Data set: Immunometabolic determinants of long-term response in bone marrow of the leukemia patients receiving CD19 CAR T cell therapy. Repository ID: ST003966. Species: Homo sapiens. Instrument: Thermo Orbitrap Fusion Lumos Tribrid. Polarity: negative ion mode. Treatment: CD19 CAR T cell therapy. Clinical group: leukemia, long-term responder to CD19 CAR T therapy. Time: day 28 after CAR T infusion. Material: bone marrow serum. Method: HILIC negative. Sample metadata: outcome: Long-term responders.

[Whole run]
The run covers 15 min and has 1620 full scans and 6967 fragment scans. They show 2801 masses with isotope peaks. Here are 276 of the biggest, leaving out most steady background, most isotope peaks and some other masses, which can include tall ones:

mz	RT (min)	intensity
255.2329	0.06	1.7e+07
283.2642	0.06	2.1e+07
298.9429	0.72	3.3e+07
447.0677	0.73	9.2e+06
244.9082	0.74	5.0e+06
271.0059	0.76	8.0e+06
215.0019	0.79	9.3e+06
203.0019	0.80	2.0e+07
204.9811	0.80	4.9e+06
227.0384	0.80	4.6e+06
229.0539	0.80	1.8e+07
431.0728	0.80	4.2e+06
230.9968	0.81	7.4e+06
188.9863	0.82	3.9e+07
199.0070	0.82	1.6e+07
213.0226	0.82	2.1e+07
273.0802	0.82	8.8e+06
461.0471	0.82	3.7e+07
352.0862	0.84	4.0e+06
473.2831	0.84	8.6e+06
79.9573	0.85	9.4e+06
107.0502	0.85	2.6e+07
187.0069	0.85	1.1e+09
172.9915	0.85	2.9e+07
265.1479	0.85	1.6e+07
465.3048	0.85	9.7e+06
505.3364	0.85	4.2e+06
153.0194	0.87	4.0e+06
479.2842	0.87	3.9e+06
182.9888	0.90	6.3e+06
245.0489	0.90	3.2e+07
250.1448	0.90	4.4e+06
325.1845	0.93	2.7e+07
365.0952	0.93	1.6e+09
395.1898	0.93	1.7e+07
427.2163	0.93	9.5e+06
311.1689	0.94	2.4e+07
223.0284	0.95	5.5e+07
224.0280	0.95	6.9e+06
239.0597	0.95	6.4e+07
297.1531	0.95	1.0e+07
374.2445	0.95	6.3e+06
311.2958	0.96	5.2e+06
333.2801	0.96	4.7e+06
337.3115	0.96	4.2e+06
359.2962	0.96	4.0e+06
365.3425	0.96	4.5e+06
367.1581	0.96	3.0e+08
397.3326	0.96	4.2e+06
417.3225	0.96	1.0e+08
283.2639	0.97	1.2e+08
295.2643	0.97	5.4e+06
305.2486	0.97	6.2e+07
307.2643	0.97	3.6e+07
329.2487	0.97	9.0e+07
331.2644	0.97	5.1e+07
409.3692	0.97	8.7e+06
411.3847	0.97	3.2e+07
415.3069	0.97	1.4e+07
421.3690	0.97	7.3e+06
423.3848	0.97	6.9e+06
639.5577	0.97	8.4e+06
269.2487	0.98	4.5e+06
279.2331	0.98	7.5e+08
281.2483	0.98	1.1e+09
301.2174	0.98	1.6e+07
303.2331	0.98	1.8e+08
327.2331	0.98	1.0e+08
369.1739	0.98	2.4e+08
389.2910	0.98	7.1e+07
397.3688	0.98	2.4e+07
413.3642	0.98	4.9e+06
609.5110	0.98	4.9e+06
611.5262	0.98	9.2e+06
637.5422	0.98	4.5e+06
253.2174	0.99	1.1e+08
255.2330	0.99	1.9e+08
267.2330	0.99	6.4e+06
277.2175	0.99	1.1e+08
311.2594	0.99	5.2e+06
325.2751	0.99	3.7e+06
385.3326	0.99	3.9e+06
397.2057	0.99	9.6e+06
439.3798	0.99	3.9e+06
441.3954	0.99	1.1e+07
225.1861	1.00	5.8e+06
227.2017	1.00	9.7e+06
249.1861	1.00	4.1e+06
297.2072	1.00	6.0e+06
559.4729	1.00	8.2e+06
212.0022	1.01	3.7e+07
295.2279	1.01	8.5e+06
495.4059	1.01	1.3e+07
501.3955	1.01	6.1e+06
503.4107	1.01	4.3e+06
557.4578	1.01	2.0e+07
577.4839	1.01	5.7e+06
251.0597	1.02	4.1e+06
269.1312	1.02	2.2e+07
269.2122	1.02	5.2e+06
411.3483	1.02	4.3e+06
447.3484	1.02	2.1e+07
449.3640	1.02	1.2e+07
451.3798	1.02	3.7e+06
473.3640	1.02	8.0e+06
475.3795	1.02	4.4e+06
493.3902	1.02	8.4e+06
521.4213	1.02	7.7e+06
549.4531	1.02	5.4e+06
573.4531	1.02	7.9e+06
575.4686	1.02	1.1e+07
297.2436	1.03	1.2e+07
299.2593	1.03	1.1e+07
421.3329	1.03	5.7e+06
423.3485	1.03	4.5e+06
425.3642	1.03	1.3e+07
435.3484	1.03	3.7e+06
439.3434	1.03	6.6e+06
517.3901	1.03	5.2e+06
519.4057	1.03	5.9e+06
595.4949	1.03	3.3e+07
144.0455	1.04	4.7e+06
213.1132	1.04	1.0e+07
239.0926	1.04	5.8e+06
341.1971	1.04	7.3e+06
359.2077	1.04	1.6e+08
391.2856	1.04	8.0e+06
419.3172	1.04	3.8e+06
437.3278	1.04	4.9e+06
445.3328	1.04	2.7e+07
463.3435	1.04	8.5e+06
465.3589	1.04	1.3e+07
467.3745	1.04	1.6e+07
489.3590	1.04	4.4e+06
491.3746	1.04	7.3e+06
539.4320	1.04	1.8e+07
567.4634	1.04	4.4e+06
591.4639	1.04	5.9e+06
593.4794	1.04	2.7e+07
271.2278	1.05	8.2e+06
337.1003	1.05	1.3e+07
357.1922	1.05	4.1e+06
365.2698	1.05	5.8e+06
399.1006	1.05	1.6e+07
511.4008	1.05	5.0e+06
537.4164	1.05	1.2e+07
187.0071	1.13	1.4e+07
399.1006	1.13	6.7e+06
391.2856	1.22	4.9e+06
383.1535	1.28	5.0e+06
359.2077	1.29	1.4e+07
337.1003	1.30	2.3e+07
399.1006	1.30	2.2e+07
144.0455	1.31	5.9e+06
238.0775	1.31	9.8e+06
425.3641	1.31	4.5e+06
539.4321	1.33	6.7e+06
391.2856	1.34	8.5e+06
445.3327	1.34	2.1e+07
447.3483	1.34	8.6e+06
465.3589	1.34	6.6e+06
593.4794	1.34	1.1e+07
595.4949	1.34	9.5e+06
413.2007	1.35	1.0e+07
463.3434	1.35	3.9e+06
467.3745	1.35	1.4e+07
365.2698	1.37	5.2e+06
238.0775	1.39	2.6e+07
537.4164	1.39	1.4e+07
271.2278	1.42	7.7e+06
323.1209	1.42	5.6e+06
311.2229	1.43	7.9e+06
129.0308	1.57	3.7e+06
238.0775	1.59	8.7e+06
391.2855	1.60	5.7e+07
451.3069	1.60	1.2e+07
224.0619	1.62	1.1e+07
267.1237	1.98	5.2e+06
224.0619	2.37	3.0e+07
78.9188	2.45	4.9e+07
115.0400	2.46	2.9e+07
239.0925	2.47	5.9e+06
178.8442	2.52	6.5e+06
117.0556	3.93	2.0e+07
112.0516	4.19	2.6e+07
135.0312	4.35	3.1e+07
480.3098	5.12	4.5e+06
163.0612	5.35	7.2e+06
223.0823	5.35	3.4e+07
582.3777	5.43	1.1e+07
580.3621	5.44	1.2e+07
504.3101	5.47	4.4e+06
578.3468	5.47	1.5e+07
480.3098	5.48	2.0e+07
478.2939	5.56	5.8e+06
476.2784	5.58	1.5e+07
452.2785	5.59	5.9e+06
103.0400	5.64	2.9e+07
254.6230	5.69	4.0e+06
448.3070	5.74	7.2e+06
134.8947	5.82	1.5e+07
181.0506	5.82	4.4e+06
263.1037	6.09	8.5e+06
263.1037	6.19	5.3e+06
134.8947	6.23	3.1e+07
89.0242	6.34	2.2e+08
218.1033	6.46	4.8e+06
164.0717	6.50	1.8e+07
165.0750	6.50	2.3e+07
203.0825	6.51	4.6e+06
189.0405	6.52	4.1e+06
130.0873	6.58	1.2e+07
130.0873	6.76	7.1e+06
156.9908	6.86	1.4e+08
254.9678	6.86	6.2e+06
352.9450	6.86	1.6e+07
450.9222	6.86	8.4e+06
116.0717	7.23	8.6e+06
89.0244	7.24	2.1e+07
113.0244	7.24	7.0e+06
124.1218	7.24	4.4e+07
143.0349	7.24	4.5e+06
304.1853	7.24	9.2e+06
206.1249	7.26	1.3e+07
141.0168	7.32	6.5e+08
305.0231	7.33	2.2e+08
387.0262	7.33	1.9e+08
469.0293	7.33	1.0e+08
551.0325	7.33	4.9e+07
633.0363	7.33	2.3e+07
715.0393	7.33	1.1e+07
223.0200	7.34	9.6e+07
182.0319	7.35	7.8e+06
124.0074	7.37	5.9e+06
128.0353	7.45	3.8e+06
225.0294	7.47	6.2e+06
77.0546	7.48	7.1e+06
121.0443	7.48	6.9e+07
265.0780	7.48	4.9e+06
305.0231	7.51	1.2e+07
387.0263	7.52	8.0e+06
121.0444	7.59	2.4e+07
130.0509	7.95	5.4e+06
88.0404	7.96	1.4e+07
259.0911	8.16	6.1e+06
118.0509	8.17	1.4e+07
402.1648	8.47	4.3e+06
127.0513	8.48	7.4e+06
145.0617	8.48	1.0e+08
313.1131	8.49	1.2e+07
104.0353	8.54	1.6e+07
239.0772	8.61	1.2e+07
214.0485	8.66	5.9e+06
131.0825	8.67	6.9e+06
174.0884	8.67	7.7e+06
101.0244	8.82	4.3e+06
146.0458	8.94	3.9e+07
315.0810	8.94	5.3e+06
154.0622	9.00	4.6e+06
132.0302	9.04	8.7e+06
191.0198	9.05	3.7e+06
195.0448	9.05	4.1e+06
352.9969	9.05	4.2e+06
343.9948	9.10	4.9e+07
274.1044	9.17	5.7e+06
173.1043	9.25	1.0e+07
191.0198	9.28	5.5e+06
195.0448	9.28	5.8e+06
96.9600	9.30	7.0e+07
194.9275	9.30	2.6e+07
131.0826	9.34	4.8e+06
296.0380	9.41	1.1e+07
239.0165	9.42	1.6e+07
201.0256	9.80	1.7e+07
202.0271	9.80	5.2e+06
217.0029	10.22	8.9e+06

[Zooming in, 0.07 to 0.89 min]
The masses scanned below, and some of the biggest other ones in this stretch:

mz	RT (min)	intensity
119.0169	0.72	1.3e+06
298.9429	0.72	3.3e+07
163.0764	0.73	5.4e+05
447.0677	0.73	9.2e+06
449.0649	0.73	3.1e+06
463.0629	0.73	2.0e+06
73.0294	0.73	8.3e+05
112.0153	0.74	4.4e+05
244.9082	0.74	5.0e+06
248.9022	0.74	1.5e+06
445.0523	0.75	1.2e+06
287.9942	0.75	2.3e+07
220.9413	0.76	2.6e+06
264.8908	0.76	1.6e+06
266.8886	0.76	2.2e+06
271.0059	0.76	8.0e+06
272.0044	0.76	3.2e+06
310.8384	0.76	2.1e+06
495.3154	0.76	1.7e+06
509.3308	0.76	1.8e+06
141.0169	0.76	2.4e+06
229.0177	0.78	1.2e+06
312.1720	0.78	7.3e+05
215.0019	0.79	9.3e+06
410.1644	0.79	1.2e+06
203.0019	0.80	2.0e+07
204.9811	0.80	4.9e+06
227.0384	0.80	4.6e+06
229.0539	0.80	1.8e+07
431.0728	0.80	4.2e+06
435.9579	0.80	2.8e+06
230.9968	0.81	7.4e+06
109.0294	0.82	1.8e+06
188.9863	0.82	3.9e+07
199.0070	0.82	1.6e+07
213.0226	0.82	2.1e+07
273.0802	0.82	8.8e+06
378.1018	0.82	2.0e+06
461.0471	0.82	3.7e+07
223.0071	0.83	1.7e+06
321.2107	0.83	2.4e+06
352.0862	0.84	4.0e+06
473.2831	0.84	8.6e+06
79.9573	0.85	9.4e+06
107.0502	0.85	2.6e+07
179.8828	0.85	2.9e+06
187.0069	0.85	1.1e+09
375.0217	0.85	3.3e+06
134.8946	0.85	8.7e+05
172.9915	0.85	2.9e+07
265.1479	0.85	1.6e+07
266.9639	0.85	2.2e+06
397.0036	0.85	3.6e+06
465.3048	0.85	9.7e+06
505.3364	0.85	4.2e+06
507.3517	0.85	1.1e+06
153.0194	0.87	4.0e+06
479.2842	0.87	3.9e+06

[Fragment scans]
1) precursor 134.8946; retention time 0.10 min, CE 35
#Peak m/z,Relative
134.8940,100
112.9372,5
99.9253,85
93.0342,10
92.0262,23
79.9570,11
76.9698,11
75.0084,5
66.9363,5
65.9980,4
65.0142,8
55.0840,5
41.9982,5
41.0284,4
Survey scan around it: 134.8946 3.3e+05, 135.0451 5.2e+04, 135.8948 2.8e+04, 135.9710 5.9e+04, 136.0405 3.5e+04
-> Not annotated.

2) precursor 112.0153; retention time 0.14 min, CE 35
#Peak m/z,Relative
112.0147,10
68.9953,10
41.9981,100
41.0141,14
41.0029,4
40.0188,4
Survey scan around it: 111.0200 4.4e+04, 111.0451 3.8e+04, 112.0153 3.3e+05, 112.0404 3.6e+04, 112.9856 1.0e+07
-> [M-H]- of C3H3N3O2; best candidate, uncertain: 2H-1,2,4-triazine-3,5-dione, O=c1cn[nH]c(=O)[nH]1. Class: Diazines.
Peak assignments: 40.0188 C2H2N- loss of CN2O2 | 41.0029 C2HO- loss of CHN3O | 41.9981 CNO- loss of C2H2N2O | 112.0147 C3H2N3O2- precursor
Candidates for C3H3N3O2 [M-H]-, with the chance of each: 2H-1,2,4-triazine-3,5-dione, O=c1cn[nH]c(=O)[nH]1 69% | 2-amino-1H-imidazole-4,5-dione, NC1=NC(=O)C(=O)N1 5% | not listed 26%

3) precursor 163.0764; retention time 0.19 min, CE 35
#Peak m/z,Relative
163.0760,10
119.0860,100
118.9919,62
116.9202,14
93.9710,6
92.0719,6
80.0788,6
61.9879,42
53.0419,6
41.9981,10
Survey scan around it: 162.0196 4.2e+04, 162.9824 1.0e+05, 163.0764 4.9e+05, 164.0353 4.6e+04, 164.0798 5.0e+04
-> The ion is C10H11O2-. Some main peaks are unassigned, so the spectrum may be mixed.

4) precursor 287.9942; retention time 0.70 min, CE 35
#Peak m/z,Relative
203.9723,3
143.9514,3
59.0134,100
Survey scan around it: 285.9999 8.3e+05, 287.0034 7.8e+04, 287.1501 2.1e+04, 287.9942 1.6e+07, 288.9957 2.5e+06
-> Small ions: 59.0134 C2H3O2-. Ranked ion formulas (unconfirmed): C8H8N3O5P2-, score 0.44.

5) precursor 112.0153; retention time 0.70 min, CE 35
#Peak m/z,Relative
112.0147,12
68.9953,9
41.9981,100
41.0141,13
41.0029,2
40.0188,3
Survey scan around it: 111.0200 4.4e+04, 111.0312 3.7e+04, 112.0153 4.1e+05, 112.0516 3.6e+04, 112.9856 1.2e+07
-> [M-H]- of C3H3N3O2; best candidate, uncertain: 2H-1,2,4-triazine-3,5-dione, O=c1cn[nH]c(=O)[nH]1. Class: Diazines.
Peak assignments: 41.9981 CNO- loss of C2H2N2O | 112.0147 C3H2N3O2- precursor
Candidates for C3H3N3O2 [M-H]-, with the chance of each: 2H-1,2,4-triazine-3,5-dione, O=c1cn[nH]c(=O)[nH]1 69% | 2-amino-1H-imidazole-4,5-dione, NC1=NC(=O)C(=O)N1 5% | not listed 26%

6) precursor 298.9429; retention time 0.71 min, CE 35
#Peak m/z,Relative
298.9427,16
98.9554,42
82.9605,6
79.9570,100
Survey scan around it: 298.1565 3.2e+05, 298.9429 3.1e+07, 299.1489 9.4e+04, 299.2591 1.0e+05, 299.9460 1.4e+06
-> Reads as inorganic or metal-containing ion.

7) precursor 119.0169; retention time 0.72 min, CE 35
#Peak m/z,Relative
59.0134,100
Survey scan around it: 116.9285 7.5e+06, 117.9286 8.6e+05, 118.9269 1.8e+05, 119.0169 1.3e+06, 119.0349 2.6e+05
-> Best ion formula, uncertain: C4H7O2S-. Another ion of the same compound would help confirm this.
Peak assignments: 59.0134 C2H3O2- loss of C2H4S

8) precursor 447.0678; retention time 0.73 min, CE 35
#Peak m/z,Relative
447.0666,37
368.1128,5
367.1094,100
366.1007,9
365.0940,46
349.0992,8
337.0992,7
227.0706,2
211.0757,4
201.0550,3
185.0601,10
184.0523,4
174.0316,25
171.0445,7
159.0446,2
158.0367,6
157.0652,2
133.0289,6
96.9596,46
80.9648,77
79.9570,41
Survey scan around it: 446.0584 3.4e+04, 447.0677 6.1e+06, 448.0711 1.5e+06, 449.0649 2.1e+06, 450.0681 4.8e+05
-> Neutral losses: SO3 to 367.1094. Ranked ion formulas (unconfirmed): C22H20ClO6S-, score 0.34.

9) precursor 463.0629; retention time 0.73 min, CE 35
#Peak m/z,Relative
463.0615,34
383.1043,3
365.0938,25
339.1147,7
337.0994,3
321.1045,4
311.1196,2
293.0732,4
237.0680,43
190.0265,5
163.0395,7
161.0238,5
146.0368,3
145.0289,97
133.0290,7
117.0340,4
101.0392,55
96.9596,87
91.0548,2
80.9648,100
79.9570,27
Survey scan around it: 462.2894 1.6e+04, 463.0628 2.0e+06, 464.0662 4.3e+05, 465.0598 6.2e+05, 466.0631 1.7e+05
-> Small ions: 101.0392 C8H5-. Ranked ion formulas (unconfirmed): C22H20ClO7S-, score 0.09.

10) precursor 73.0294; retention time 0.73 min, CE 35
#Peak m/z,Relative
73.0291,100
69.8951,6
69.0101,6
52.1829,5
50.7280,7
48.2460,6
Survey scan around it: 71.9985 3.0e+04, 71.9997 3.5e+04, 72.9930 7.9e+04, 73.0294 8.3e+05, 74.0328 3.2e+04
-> The ion is C3H5O2-. A better scan would help confirm this.

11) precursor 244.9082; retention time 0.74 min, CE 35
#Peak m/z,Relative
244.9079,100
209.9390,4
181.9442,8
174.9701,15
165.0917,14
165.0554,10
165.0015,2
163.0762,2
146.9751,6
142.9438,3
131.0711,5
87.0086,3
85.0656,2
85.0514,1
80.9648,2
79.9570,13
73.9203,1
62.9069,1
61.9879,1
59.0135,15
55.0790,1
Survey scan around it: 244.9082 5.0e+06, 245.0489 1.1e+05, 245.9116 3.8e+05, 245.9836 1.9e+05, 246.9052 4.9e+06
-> The ion is C8Cl3N2O-.

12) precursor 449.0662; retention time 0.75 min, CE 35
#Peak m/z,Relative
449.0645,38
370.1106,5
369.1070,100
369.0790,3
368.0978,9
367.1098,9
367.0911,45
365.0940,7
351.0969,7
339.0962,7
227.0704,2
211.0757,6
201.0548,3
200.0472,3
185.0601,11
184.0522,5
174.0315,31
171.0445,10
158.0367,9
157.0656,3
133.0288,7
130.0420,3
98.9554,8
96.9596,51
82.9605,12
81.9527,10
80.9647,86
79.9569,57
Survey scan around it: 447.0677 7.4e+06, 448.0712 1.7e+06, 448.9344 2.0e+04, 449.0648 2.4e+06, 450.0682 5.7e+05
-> Neutral losses: SO3 to 369.1070. Ranked ion formulas (unconfirmed): C19H17N2O9S-, score 0.71. Top candidate: [M-H]- of C19H18N2O9S. Under C19H17N2O9S-: fragments: 369.1070 C19H17N2O6-, 367.0911 C19H15N2O6-, 351.0969 C19H15N2O5-, 339.0962 C18H15N2O5-, 133.0288 C8H5O2-, 96.9596 HO4S-, 80.9647 HO3S-.

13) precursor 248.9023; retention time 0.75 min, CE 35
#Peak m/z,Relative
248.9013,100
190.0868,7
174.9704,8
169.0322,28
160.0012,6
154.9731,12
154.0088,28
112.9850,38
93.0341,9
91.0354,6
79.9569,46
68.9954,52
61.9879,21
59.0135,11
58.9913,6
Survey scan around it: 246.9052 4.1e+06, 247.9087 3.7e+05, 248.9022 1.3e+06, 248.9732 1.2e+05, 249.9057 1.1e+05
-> Not annotated.

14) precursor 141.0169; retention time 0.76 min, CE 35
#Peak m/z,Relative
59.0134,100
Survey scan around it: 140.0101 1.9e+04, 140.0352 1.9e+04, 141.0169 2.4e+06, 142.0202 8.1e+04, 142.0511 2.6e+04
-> The ion is C4H6NaO4-. Another ion of the same compound would help confirm this.
Peak assignments: 59.0134 C2H3O2- loss of C2H3NaO2

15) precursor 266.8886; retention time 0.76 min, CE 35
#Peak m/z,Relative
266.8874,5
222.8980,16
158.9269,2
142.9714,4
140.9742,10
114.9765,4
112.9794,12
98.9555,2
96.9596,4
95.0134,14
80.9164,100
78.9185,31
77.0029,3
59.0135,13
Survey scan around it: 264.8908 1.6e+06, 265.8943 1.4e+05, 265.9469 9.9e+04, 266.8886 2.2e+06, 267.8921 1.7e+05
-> Reads as inorganic or metal-containing ion.

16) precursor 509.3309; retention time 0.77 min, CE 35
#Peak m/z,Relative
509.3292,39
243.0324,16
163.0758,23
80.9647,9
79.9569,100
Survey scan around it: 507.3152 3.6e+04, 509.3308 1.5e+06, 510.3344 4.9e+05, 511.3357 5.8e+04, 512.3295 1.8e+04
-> Ion C29H49O5S-, likely [M-H]- of C29H50O5S; structure open. Class: Prenol lipids.
Peak assignments: 80.9647 HO3S- | 163.0758 C10H11O2- | 243.0324 C10H11O5S- | 509.3292 C29H49O5S- precursor
Candidates for C29H50O5S [M-H]-, with the chance of each: Cc1c(C)c2c(c(C)c1OS(=O)(=O)O)CCC(C)(CCCC(C)CCCC(C)CCCC(C)C)O2 (in silico) 21% | not listed 79%

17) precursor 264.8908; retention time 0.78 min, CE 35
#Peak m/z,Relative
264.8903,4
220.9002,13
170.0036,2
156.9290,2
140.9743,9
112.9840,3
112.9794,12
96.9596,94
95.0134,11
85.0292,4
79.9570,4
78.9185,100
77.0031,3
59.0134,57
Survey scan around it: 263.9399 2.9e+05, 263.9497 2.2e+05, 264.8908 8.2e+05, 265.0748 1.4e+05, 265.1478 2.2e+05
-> Reads as inorganic or metal-containing ion.

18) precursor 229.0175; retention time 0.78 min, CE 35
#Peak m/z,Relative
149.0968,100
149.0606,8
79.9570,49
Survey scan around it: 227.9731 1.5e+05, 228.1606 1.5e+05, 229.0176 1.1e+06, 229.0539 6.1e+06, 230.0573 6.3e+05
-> Ion C9H9O5S-, likely [M-H]- of C9H10O5S; structure open. Some main peaks are unassigned, so the spectrum may be mixed. The spectrum may be mixed.

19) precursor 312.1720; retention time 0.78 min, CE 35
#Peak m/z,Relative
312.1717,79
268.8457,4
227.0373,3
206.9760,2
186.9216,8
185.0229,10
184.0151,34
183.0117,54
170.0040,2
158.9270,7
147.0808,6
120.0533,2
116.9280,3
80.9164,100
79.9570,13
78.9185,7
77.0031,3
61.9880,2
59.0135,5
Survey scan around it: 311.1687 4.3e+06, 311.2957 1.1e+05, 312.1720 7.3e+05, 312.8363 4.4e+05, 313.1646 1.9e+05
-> The ion is C17H27O3S-. The selected precursor is its M+1 isotope peak.

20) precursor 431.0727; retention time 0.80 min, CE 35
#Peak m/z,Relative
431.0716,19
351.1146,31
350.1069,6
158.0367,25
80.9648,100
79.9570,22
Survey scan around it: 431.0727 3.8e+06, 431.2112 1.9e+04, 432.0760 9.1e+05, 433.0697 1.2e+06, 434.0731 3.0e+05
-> Neutral losses: SO3 to 351.1146. Ranked ion formulas (unconfirmed): C22H20ClO5S-, score 0.35.

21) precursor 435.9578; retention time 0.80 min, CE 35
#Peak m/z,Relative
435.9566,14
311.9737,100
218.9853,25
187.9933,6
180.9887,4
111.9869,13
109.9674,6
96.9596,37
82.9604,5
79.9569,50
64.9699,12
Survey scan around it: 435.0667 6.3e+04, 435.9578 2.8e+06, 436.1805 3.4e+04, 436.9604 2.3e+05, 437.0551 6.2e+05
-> Reads as inorganic or metal-containing ion.

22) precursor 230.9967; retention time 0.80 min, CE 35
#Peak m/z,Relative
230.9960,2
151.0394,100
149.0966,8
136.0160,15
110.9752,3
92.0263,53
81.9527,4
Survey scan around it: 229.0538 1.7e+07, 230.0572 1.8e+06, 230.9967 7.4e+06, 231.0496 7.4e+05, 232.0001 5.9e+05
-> [M-H]- of C8H8O6S; a weak lead is methyl-4-hydroxybenzoate O-sulfate, COC(=O)c1ccc(OS(=O)(=O)O)cc1 or something close to it.
Peak assignments: 92.0263 C6H4O-• | 136.0160 C7H4O3-• | 151.0394 C8H7O3- loss of SO3 | 230.9960 C8H7O6S- precursor
Candidates for C8H8O6S [M-H]-, with the chance of each: methyl-4-hydroxybenzoate O-sulfate, COC(=O)c1ccc(OS(=O)(=O)O)cc1 45% | Vanillin-4-sulfate, COc1cc(C=O)ccc1OS(=O)(=O)O 4% | COC(=O)c1cccc(OS(=O)(=O)O)c1 (in silico) 3% | not listed 48%

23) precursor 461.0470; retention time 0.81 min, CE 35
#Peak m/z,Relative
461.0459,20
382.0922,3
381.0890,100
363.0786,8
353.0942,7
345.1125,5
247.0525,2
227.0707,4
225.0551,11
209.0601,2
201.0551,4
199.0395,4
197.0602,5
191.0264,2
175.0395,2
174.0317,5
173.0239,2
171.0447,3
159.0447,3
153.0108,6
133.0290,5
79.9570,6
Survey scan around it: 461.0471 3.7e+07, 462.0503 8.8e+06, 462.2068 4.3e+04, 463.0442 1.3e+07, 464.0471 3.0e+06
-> Neutral losses: SO3 to 381.0890. Ranked ion formulas (unconfirmed): C22H18ClO7S-, score 0.21.

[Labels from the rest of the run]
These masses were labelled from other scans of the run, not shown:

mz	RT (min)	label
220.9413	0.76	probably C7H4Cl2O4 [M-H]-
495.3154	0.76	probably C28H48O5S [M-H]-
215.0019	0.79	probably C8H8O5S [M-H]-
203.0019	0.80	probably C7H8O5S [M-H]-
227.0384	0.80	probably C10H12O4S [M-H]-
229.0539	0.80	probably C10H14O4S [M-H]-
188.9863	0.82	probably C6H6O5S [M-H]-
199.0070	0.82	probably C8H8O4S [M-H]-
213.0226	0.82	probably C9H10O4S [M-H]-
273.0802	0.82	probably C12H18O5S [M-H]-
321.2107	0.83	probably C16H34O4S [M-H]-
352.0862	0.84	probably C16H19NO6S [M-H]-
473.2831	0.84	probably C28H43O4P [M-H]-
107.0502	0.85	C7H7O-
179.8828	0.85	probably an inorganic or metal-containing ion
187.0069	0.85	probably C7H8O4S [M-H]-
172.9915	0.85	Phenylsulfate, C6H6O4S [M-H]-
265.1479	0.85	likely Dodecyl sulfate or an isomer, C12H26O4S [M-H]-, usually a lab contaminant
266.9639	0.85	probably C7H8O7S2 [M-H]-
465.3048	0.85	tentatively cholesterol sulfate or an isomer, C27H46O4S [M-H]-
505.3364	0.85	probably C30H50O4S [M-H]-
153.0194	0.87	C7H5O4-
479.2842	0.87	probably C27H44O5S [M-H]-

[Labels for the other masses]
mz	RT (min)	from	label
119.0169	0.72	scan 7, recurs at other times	tentatively C4H7O2S- (perhaps background, or a peak's tail)
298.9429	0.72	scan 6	probably an inorganic or metal-containing ion
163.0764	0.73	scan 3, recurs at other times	probably C10H11O2- (the spectrum may be mixed) (perhaps background, or a peak's tail)
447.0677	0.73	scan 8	not assigned
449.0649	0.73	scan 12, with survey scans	probably an isotope peak of 447.0677
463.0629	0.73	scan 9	not assigned
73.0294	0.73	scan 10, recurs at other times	probably C3H5O2- (perhaps background, or a peak's tail)
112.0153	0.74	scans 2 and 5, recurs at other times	tentatively 2H-1,2,4-triazine-3,5-dione, C3H3N3O2 [M-H]- (perhaps background, or a peak's tail)
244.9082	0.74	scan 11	probably C8Cl3N2O-
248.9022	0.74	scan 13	not assigned
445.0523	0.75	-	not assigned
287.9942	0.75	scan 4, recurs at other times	not assigned (perhaps background, or a peak's tail)
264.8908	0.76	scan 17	probably an inorganic or metal-containing ion
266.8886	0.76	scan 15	probably an inorganic or metal-containing ion
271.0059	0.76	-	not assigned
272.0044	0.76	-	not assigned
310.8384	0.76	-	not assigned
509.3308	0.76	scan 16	probably C29H50O5S [M-H]-
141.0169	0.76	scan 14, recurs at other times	probably C4H6NaO4- (perhaps background, or a peak's tail)
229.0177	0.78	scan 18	probably C9H10O5S [M-H]- (the spectrum may be mixed)
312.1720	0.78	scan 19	perhaps an isotope peak of C17H27O3S-
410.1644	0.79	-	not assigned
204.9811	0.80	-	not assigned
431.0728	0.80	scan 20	not assigned
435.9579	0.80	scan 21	probably an inorganic or metal-containing ion
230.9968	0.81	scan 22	tentatively methyl-4-hydroxybenzoate O-sulfate or an isomer, C8H8O6S [M-H]-
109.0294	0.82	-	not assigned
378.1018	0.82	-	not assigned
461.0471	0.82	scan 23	not assigned
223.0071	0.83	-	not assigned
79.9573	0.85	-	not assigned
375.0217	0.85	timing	probably [2M-H]- of the molecule that gives 187.0069 (C7H8O4S)
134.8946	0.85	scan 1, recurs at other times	not assigned (perhaps background, or a peak's tail)
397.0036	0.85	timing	probably [2M+Na-2H]- of the molecule that gives 187.0069 (C7H8O4S)
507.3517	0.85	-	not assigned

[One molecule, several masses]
- At 0.85 min, 3 masses probably come from one molecule, C7H8O4S: 187.0069 [M-H]-, 375.0217 [2M-H]- and 397.0036 [2M+Na-2H]-.